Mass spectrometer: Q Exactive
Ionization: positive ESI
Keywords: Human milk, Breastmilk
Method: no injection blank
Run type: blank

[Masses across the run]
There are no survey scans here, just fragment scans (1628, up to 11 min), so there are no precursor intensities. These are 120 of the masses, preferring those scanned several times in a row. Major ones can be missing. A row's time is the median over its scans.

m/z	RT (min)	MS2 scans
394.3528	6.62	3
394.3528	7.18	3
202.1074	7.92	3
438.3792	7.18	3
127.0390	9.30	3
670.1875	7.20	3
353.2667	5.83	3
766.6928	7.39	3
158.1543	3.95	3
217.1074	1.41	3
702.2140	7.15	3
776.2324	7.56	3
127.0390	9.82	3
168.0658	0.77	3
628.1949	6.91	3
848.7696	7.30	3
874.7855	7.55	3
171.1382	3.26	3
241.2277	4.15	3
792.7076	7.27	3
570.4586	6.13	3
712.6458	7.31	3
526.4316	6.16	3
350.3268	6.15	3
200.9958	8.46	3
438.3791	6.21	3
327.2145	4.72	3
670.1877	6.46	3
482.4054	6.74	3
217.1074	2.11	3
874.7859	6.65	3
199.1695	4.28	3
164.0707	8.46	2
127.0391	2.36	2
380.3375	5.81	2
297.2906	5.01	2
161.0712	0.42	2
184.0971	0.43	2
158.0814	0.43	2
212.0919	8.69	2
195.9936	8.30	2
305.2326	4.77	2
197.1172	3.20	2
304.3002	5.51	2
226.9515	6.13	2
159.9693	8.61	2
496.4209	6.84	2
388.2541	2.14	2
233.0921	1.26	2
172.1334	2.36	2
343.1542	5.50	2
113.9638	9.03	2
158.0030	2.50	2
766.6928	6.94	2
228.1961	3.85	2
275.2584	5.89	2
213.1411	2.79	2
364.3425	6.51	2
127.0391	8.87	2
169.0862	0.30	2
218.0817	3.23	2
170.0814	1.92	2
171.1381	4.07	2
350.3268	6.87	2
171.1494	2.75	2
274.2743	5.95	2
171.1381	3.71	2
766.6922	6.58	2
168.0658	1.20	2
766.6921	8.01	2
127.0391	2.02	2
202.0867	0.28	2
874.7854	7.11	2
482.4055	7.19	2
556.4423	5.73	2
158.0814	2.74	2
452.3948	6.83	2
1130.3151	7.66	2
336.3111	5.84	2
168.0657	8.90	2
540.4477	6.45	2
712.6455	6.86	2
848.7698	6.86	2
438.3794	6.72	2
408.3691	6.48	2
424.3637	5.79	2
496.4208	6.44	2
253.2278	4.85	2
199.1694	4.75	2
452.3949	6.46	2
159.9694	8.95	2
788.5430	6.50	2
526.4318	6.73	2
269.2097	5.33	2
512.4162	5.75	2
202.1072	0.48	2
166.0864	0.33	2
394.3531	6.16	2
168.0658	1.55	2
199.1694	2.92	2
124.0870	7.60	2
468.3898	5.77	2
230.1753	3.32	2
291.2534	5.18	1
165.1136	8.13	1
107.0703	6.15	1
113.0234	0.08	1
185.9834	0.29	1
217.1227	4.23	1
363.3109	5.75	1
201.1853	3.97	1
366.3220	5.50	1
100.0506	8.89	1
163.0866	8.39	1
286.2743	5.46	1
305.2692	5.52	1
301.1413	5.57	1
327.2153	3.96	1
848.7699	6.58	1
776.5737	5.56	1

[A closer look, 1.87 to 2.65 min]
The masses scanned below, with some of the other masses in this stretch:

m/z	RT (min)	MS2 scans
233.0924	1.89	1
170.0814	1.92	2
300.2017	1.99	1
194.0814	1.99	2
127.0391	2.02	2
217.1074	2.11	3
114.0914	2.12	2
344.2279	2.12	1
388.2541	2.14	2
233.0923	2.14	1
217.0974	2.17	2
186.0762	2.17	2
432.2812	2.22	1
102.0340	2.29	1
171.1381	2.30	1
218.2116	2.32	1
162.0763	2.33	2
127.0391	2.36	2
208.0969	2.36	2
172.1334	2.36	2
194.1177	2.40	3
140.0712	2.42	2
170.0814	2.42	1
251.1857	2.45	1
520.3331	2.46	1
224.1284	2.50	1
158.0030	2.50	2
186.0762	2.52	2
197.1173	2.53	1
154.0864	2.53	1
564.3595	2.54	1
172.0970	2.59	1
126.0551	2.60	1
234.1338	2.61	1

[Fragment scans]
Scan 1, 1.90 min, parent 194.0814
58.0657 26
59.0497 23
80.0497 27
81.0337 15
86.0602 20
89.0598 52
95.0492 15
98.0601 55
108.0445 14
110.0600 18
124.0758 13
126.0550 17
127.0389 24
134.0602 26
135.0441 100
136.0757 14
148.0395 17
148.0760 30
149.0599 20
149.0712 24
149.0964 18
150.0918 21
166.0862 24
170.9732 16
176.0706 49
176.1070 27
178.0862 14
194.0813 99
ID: Ion formula C10H12NO3+; adduct and structure open.
Fragment ions:
- 194.0813 C10H12NO3+ (precursor)
- 176.0706 C10H10NO2+ (H2O lost)
- 166.0862 C9H12NO2+ (CO lost)
- 150.0918 C9H12NO+ (CO2 lost)
- 149.0599 C9H9O2+ (CH3NO lost)
- 148.0760 C9H10NO+ (CH2O2 lost)
- 148.0395 C8H6NO2+ (C2H6O lost)
- 136.0757 C8H10NO+ (C2H2O2 lost)
- 135.0441 C8H7O2+ (C2H5NO lost)
- 134.0602 C8H8NO+ (C2H4O2 lost)
- 127.0389 C6H7O3+ (C4H5N lost)
- 126.0550 C6H8NO2+ (C4H4O lost)
- 124.0758 C7H10NO+ (C3H2O2 lost)
- 110.0600 C6H8NO+ (C4H4O2 lost)
- 108.0445 C6H6NO+ (C4H6O2 lost)
- 98.0601 C5H8NO+ (C5H4O2 lost)
- 95.0492 C6H7O+ (C4H5NO2 lost)
- 89.0598 C4H9O2+
- 86.0602 C4H8NO+
- 81.0337 C5H5O+
- 80.0497 C5H6N+
- 59.0497 C3H7O+
- 58.0657 C3H8N+

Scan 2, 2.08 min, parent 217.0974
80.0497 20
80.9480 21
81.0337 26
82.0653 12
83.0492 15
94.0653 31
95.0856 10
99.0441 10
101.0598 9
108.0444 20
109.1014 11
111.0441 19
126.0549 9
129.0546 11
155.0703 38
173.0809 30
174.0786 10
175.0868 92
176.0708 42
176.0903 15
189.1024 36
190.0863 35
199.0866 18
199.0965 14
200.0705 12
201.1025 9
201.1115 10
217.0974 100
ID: Neutral losses: H2O to 199.0866, HCN to 190.0863, CO to 189.1024, C2H2O to 175.0868. Small ions: 111.0441 C6H7O2+, 109.1014 C8H13+, 108.0444 C6H6NO+, 101.0598 C5H9O2+, 99.0441 C5H7O2+, 95.0856 C7H11+, 94.0653 C6H8N+, 83.0492 C5H7O+, 82.0653 C5H8N+, 81.0337 C5H5O+, 80.0497 C5H6N+.

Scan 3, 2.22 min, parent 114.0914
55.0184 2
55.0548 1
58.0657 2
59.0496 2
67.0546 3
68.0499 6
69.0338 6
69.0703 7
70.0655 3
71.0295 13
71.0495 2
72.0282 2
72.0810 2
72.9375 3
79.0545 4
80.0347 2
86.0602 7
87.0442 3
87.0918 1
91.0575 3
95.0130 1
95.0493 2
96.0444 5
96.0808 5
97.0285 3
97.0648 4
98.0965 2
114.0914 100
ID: C6H12NO+; most likely C6H11NO as [M+H]+. No structure assigned.
Fragment ions:
- 114.0914 C6H12NO+ (precursor)
- 97.0648 C6H9O+ (NH3 lost)
- 96.0808 C6H10N+ (H2O lost)
- 86.0602 C4H8NO+ (C2H4 lost)
- 79.0545 C6H7+ (H2O + NH3 lost)
- 72.0810 C4H10N+ (C2H2O lost)
- 71.0495 C4H7O+ (C2H5N lost)
- 70.0655 C4H8N+ (C2H4O lost)
- 69.0703 C5H9+ (CH3NO lost)
- 69.0338 C4H5O+ (C2H7N lost)
- 68.0499 C4H6N+ (C2H6O lost)
- 67.0546 C5H7+ (CH5NO lost)
- 59.0496 C3H7O+ (C3H5N lost)
- 58.0657 C3H8N+ (C3H4O lost)
- 55.0548 C4H7+ (C2H5NO lost)
- 55.0184 C3H3O+ (C3H9N lost)

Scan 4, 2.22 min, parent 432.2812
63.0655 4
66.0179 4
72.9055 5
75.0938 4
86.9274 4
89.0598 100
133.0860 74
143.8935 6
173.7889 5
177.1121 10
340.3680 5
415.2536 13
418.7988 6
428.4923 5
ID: Tentatively Nonaethylene glycol, OCCOCCOCCOCCOCCOCCOCCOCCOCCO (C18H38O10, [M+NH4]+). Likely class: Organooxygen compounds.
Possible structures for C18H38O10 [M+NH4]+ (probability):
- Nonaethylene glycol, OCCOCCOCCOCCOCCOCCOCCOCCOCCO, p=0.63
- not listed, p=0.37
Fragment ions:
- 415.2536 C18H39O10+ (NH3 lost)
- 177.1121 C8H17O4+
- 133.0860 C6H13O3+
- 89.0598 C4H9O2+

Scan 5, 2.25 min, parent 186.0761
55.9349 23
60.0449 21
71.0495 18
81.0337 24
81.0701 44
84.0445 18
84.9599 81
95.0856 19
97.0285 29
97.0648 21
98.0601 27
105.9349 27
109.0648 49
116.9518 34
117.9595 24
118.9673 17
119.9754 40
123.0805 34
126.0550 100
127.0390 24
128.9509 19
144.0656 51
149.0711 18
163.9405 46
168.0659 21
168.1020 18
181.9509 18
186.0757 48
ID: Ion formula C8H12NO4+; adduct and structure open.
Fragment ions:
- 186.0757 C8H12NO4+ (precursor)
- 168.0659 C8H10NO3+ (H2O lost)
- 144.0656 C6H10NO3+ (C2H2O lost)
- 127.0390 C6H7O3+ (C2H5NO lost)
- 126.0550 C6H8NO2+ (C2H4O2 lost)
- 109.0648 C7H9O+ (CH3NO3 lost)
- 98.0601 C5H8NO+ (C3H4O3 lost)
- 97.0648 C6H9O+ (C2H3NO3 lost)
- 97.0285 C5H5O2+ (C3H7NO2 lost)
- 95.0856 C7H11+ (CHNO4 lost)
- 84.0445 C4H6NO+
- 81.0701 C6H9+
- 81.0337 C5H5O+
- 71.0495 C4H7O+
- 60.0449 C2H6NO+

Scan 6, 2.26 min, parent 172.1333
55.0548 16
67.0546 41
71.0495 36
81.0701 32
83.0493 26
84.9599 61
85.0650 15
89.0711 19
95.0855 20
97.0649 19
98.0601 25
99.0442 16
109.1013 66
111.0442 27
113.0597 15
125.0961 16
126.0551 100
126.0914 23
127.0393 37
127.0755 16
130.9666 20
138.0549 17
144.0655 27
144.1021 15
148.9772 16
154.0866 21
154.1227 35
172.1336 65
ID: Ion formula C9H18NO2+; adduct and structure open.
Fragment ions:
- 172.1336 C9H18NO2+ (precursor)
- 154.1227 C9H16NO+ (H2O lost)
- 127.0755 C7H11O2+ (C2H7N lost)
- 125.0961 C8H13O+ (CH5NO lost)
- 113.0597 C6H9O2+ (C3H9N lost)
- 109.1013 C8H13+ (CH5NO2 lost)
- 99.0442 C5H7O2+ (C4H11N lost)
- 97.0649 C6H9O+ (C3H9NO lost)
- 95.0855 C7H11+ (C2H7NO2 lost)
- 85.0650 C5H9O+ (C4H9NO lost)
- 83.0493 C5H7O+ (C4H11NO lost)
- 81.0701 C6H9+ (C3H9NO2 lost)
- 71.0495 C4H7O+
- 67.0546 C5H7+
- 55.0548 C4H7+

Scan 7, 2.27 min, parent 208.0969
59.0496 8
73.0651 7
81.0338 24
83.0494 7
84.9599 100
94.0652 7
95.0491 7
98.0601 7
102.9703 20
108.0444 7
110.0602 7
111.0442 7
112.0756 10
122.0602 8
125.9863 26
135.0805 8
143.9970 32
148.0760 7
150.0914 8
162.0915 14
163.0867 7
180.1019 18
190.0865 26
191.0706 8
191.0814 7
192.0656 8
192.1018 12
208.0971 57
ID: Ion formula C11H14NO3+; adduct and structure open.

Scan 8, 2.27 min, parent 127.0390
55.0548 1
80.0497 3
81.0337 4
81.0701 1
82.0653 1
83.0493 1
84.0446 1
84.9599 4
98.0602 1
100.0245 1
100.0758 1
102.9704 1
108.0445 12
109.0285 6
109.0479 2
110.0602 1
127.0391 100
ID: Ion formula C6H7O3+; adduct and structure open.

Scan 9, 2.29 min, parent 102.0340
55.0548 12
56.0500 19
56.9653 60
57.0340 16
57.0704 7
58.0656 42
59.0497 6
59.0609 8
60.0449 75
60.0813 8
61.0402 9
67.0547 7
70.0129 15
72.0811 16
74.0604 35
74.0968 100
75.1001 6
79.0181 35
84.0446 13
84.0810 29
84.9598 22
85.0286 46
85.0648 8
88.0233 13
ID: No confident match or formula.

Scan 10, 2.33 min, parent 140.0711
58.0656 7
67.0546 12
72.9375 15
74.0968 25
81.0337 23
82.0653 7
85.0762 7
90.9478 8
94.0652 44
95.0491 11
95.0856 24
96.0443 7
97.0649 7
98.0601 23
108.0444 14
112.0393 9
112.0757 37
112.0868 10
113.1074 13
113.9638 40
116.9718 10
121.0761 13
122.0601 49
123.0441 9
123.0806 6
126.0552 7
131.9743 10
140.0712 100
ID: C7H10NO2+; most likely C7H9NO2 as [M+H]+. No structure assigned.
Fragment ions:
- 140.0712 C7H10NO2+ (precursor)
- 126.0552 C6H8NO2+ (CH2 lost)
- 123.0441 C7H7O2+ (NH3 lost)
- 122.0601 C7H8NO+ (H2O lost)
- 112.0757 C6H10NO+ (CO lost)
- 112.0393 C5H6NO2+ (C2H4 lost)
- 108.0444 C6H6NO+ (CH4O lost)
- 98.0601 C5H8NO+ (C2H2O lost)
- 97.0649 C6H9O+ (HNCO lost)
- 96.0443 C5H6NO+ (C2H4O lost)
- 95.0491 C6H7O+ (CH3NO lost)
- 94.0652 C6H8N+ (CH2O2 lost)
- 82.0653 C5H8N+ (C2H2O2 lost)
- 81.0337 C5H5O+ (C2H5NO lost)
- 67.0546 C5H7+ (C2H3NO2 lost)
- 58.0656 C3H8N+ (C4H2O2 lost)

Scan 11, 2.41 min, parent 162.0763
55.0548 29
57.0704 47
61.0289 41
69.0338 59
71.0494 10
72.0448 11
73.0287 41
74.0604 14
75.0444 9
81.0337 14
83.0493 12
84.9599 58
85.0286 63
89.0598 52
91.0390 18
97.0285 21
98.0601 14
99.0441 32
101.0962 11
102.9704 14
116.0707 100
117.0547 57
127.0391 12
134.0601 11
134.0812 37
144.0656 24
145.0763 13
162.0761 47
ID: Ion formula C6H12NO4+; adduct and structure open.
Fragment ions:
- 162.0761 C6H12NO4+ (precursor)
- 144.0656 C6H10NO3+ (H2O lost)
- 134.0812 C5H12NO3+ (CO lost)
- 127.0391 C6H7O3+ (H2O + NH3 lost)
- 117.0547 C5H9O3+ (CH3NO lost)
- 116.0707 C5H10NO2+ (CH2O2 lost)
- 99.0441 C5H7O2+ (CH5NO2 lost)
- 98.0601 C5H8NO+ (CH2O2 + H2O lost)
- 97.0285 C5H5O2+
- 91.0390 C3H7O3+ (C3H5NO lost)
- 89.0598 C4H9O2+ (C2H3NO2 lost)
- 85.0286 C4H5O2+ (C2H7NO2 lost)
- 83.0493 C5H7O+ (CH5NO3 lost)
- 81.0337 C5H5O+
- 75.0444 C3H7O2+ (C3H5NO2 lost)
- 74.0604 C3H8NO+ (C3H4O3 lost)
- 73.0287 C3H5O2+ (C3H7NO2 lost)
- 72.0448 C3H6NO+ (C3H6O3 lost)
- 71.0494 C4H7O+ (C2H5NO3 lost)
- 69.0338 C4H5O+ (C2H7NO3 lost)
- 61.0289 C2H5O2+
- 57.0704 C4H9+
- 55.0548 C4H7+

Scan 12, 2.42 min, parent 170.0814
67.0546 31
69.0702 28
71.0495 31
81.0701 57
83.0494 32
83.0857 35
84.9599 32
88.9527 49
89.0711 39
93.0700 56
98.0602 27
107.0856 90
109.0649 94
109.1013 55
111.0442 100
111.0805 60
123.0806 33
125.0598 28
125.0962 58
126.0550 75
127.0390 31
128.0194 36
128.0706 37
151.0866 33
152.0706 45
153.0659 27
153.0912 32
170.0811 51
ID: Ion formula C8H12NO3+; adduct and structure open.
Fragment ions:
- 170.0811 C8H12NO3+ (precursor)
- 152.0706 C8H10NO2+ (H2O lost)
- 128.0706 C6H10NO2+ (C2H2O lost)
- 127.0390 C6H7O3+ (C2H5N lost)
- 126.0550 C6H8NO2+ (C2H4O lost)
- 125.0598 C7H9O2+ (CH3NO lost)
- 111.0805 C7H11O+ (CHNO2 lost)
- 111.0442 C6H7O2+ (C2H5NO lost)
- 109.0649 C7H9O+ (CH3NO2 lost)
- 98.0602 C5H8NO+ (C3H4O2 lost)
- 93.0700 C7H9+ (CH3NO3 lost)
- 83.0857 C6H11+ (C2HNO3 lost)
- 83.0494 C5H7O+ (C3H5NO2 lost)
- 81.0701 C6H9+ (C2H3NO3 lost)
- 71.0495 C4H7O+ (C4H5NO2 lost)
- 69.0702 C5H9+
- 67.0546 C5H7+

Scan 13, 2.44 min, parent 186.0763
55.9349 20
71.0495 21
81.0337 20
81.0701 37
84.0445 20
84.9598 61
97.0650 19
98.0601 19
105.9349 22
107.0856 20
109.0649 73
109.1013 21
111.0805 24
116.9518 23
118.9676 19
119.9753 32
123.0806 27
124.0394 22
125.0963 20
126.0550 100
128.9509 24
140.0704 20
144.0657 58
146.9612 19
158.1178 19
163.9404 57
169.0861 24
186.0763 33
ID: Ion formula C8H12NO4+; adduct and structure open.
Fragment ions:
- 186.0763 C8H12NO4+ (precursor)
- 144.0657 C6H10NO3+ (C2H2O lost)
- 140.0704 C7H10NO2+ (CH2O2 lost)
- 126.0550 C6H8NO2+ (C2H4O2 lost)
- 124.0394 C6H6NO2+ (C2H6O2 lost)
- 111.0805 C7H11O+ (CHNO3 lost)
- 109.0649 C7H9O+ (CH3NO3 lost)
- 98.0601 C5H8NO+ (C3H4O3 lost)
- 97.0650 C6H9O+ (C2H3NO3 lost)
- 84.0445 C4H6NO+
- 81.0701 C6H9+
- 81.0337 C5H5O+
- 71.0495 C4H7O+

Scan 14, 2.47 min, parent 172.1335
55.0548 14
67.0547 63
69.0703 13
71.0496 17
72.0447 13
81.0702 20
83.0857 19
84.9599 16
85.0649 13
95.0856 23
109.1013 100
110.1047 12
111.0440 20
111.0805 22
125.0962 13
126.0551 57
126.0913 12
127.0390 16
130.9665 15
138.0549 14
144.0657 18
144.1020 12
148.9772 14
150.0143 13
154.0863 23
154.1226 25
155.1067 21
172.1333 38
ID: Ion formula C9H18NO2+; adduct and structure open.
Fragment ions:
- 172.1333 C9H18NO2+ (precursor)
- 155.1067 C9H15O2+ (NH3 lost)
- 154.1226 C9H16NO+ (H2O lost)
- 125.0962 C8H13O+ (CH5NO lost)
- 111.0805 C7H11O+ (C2H7NO lost)
- 109.1013 C8H13+ (CH5NO2 lost)
- 95.0856 C7H11+ (C2H7NO2 lost)
- 85.0649 C5H9O+ (C4H9NO lost)
- 83.0857 C6H11+ (C3H7NO2 lost)
- 81.0702 C6H9+ (C3H9NO2 lost)
- 71.0496 C4H7O+
- 69.0703 C5H9+
- 67.0547 C5H7+
- 55.0548 C4H7+

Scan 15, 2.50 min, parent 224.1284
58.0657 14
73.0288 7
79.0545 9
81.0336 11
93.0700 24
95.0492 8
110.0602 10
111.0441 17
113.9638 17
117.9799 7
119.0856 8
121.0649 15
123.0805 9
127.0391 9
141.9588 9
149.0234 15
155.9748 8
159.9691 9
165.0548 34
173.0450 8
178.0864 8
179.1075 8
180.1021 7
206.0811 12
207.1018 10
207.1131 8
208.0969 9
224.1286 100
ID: Ion formula C12H18NO3+; adduct and structure open.
Fragment ions:
- 224.1286 C12H18NO3+ (precursor)
- 208.0969 C11H14NO3+ (CH4 lost)
- 207.1018 C12H15O3+ (NH3 lost)
- 180.1021 C10H14NO2+ (C2H4O lost)
- 179.1075 C11H15O2+ (CH3NO lost)
- 178.0864 C10H12NO2+ (C2H6O lost)
- 165.0548 C9H9O3+ (C3H9N lost)
- 127.0391 C6H7O3+ (C6H11N lost)
- 123.0805 C8H11O+
- 121.0649 C8H9O+
- 119.0856 C9H11+
- 111.0441 C6H7O2+
- 110.0602 C6H8NO+
- 95.0492 C6H7O+
- 93.0700 C7H9+
- 81.0336 C5H5O+
- 79.0545 C6H7+
- 73.0288 C3H5O2+
- 58.0657 C3H8N+

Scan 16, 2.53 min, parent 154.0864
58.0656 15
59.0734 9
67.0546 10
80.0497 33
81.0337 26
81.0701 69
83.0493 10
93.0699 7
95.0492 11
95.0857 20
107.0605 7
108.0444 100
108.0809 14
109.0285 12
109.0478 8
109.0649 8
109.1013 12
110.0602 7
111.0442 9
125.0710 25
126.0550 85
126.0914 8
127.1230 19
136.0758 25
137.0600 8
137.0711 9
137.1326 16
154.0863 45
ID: Ion formula C8H12NO2+; adduct and structure open.
Fragment ions:
- 154.0863 C8H12NO2+ (precursor)
- 137.0600 C8H9O2+ (NH3 lost)
- 136.0758 C8H10NO+ (H2O lost)
- 126.0914 C7H12NO+ (CO lost)
- 126.0550 C6H8NO2+ (C2H4 lost)
- 111.0442 C6H7O2+ (C2H5N lost)
- 110.0602 C6H8NO+ (C2H4O lost)
- 109.0649 C7H9O+ (CH3NO lost)
- 109.0285 C6H5O2+ (C2H7N lost)
- 108.0809 C7H10N+ (CH2O2 lost)
- 108.0444 C6H6NO+ (C2H6O lost)
- 95.0857 C7H11+ (CHNO2 lost)
- 95.0492 C6H7O+ (C2H5NO lost)
- 93.0699 C7H9+ (CH3NO2 lost)
- 83.0493 C5H7O+ (C3H5NO lost)
- 81.0701 C6H9+ (C2H3NO2 lost)
- 81.0337 C5H5O+ (C3H7NO lost)
- 80.0497 C5H6N+ (C3H6O2 lost)
- 67.0546 C5H7+ (C3H5NO2 lost)
- 58.0656 C3H8N+ (C5H4O2 lost)

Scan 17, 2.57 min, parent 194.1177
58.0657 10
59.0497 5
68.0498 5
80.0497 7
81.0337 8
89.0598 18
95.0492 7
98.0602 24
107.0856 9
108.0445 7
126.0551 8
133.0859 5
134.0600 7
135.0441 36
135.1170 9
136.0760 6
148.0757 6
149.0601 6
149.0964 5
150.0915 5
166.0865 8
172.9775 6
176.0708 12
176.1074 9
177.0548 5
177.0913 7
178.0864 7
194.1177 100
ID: Ion formula C11H16NO2+; adduct and structure open.
Fragment ions:
- 194.1177 C11H16NO2+ (precursor)
- 178.0864 C10H12NO2+ (CH4 lost)
- 177.0913 C11H13O2+ (NH3 lost)
- 176.1074 C11H14NO+ (H2O lost)
- 166.0865 C9H12NO2+ (C2H4 lost)
- 150.0915 C9H12NO+ (C2H4O lost)
- 149.0964 C10H13O+ (CH3NO lost)
- 149.0601 C9H9O2+ (C2H7N lost)
- 148.0757 C9H10NO+ (C2H6O lost)
- 136.0760 C8H10NO+ (C3H6O lost)
- 135.1170 C10H15+ (CHNO2 lost)
- 135.0441 C8H7O2+ (C3H9N lost)
- 134.0600 C8H8NO+ (C3H8O lost)
- 126.0551 C6H8NO2+ (C5H8 lost)
- 108.0445 C6H6NO+ (C5H10O lost)
- 107.0856 C8H11+ (C3H5NO2 lost)
- 98.0602 C5H8NO+ (C6H8O lost)
- 95.0492 C6H7O+ (C5H9NO lost)
- 81.0337 C5H5O+
- 80.0497 C5H6N+
- 68.0498 C4H6N+
- 59.0497 C3H7O+
- 58.0657 C3H8N+

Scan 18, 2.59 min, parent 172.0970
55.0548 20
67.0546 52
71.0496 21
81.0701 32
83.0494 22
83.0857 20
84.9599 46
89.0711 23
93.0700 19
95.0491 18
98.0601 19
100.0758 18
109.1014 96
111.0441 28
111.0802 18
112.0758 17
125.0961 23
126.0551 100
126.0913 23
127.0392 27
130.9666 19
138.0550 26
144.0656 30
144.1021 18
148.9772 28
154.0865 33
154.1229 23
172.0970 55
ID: Ion formula C8H14NO3+; adduct and structure open.
Fragment ions:
- 172.0970 C8H14NO3+ (precursor)
- 154.0865 C8H12NO2+ (H2O lost)
- 144.1021 C7H14NO2+ (CO lost)
- 144.0656 C6H10NO3+ (C2H4 lost)
- 138.0550 C7H8NO2+
- 127.0392 C6H7O3+ (C2H7N lost)
- 126.0913 C7H12NO+ (CH2O2 lost)
- 126.0551 C6H8NO2+ (C2H6O lost)
- 112.0758 C6H10NO+ (C2H4O2 lost)
- 111.0802 C7H11O+ (CH3NO2 lost)
- 111.0441 C6H7O2+ (C2H7NO lost)
- 100.0758 C5H10NO+ (C3H4O2 lost)
- 98.0601 C5H8NO+ (C3H6O2 lost)
- 95.0491 C6H7O+ (C2H7NO2 lost)
- 93.0700 C7H9+ (CH5NO3 lost)
- 83.0857 C6H11+ (C2H3NO3 lost)
- 83.0494 C5H7O+ (C3H7NO2 lost)
- 81.0701 C6H9+ (C2H5NO3 lost)
- 71.0496 C4H7O+
- 67.0546 C5H7+
- 55.0548 C4H7+

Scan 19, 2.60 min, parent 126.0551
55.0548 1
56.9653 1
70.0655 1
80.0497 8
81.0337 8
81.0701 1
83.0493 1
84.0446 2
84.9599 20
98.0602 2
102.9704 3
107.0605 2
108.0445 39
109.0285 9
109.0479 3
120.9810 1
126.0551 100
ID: C6H8NO2+; most likely C6H7NO2 as [M+H]+. No structure assigned. Likely class: Phenols.
Possible structures for C6H7NO2 [M+H]+ (probability):
- 4-aminobenzene-1,3-diol, Nc1ccc(O)cc1O, p=0.06
- 4-Aminocatechol, Nc1ccc(O)c(O)c1, p=0.06
- 3-aminobenzene-1,2-diol, Nc1cccc(O)c1O, p=0.06
- 2-aminobenzene-1,3-diol, Nc1c(O)cccc1O, p=0.05
- aminohydroquinone, Nc1cc(O)ccc1O, p=0.04
- not listed, p=0.73
Fragment ions:
- 126.0551 C6H8NO2+ (precursor)
- 109.0285 C6H5O2+ (NH3 lost)
- 108.0445 C6H6NO+ (H2O lost)
- 98.0602 C5H8NO+ (CO lost)
- 84.0446 C4H6NO+ (C2H2O lost)
- 81.0337 C5H5O+ (CH3NO lost)
- 80.0497 C5H6N+ (CH2O2 lost)

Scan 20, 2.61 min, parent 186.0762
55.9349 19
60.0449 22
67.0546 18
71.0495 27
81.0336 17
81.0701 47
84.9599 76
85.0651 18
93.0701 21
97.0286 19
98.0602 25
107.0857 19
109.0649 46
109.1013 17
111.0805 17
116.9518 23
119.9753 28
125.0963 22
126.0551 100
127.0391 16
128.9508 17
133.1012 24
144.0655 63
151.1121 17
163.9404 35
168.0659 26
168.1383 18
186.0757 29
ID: Ion formula C8H12NO4+; adduct and structure open.
Fragment ions:
- 186.0757 C8H12NO4+ (precursor)
- 168.0659 C8H10NO3+ (H2O lost)
- 144.0655 C6H10NO3+ (C2H2O lost)
- 127.0391 C6H7O3+ (C2H5NO lost)
- 126.0551 C6H8NO2+ (C2H4O2 lost)
- 111.0805 C7H11O+ (CHNO3 lost)
- 109.0649 C7H9O+ (CH3NO3 lost)
- 98.0602 C5H8NO+ (C3H4O3 lost)
- 97.0286 C5H5O2+ (C3H7NO2 lost)
- 93.0701 C7H9+ (CH3NO4 lost)
- 85.0651 C5H9O+
- 81.0701 C6H9+
- 81.0336 C5H5O+
- 71.0495 C4H7O+
- 67.0546 C5H7+
- 60.0449 C2H6NO+

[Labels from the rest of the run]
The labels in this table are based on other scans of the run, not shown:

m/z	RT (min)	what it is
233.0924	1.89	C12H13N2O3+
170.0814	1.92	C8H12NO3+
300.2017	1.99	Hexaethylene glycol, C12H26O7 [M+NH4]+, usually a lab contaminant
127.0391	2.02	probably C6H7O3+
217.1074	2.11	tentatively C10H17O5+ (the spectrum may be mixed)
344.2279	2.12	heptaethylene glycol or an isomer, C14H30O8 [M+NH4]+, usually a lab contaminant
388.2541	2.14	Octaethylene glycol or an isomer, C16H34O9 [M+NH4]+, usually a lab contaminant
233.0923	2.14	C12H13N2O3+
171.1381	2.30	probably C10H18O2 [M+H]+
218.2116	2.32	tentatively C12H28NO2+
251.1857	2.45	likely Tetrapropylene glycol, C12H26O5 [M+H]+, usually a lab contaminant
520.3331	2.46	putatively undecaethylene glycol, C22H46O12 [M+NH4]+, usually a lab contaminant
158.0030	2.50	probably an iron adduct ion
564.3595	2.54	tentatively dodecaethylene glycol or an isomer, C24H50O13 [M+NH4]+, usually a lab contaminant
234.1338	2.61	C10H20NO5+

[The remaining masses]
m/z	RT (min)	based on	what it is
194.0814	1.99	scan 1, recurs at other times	C10H12NO3+ (perhaps background, or a peak's tail)
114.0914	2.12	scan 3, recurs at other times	probably C6H11NO [M+H]+ (perhaps background, or a peak's tail)
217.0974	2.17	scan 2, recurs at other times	not assigned (perhaps background, or a peak's tail)
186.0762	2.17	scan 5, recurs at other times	C8H12NO4+ (perhaps background, or a peak's tail)
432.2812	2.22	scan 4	tentatively Nonaethylene glycol, C18H38O10 [M+NH4]+, usually a lab contaminant
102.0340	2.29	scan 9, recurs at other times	not assigned (perhaps background, or a peak's tail)
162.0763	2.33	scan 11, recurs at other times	C6H12NO4+ (perhaps background, or a peak's tail)
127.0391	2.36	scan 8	probably C6H7O3+
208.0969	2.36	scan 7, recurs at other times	probably C11H14NO3+ (perhaps background, or a peak's tail)
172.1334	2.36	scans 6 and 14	C9H18NO2+
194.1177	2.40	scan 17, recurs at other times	C11H16NO2+ (perhaps background, or a peak's tail)
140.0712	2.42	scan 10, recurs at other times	probably C7H9NO2 [M+H]+ (perhaps background, or a peak's tail)
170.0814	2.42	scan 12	C8H12NO3+
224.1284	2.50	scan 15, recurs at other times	C12H18NO3+ (perhaps background, or a peak's tail)
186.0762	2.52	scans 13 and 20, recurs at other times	C8H12NO4+ (perhaps background, or a peak's tail)
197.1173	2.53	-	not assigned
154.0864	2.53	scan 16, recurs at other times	C8H12NO2+ (perhaps background, or a peak's tail)
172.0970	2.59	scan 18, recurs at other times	C8H14NO3+ (perhaps background, or a peak's tail)
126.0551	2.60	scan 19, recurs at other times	probably C6H7NO2 [M+H]+ (perhaps background, or a peak's tail)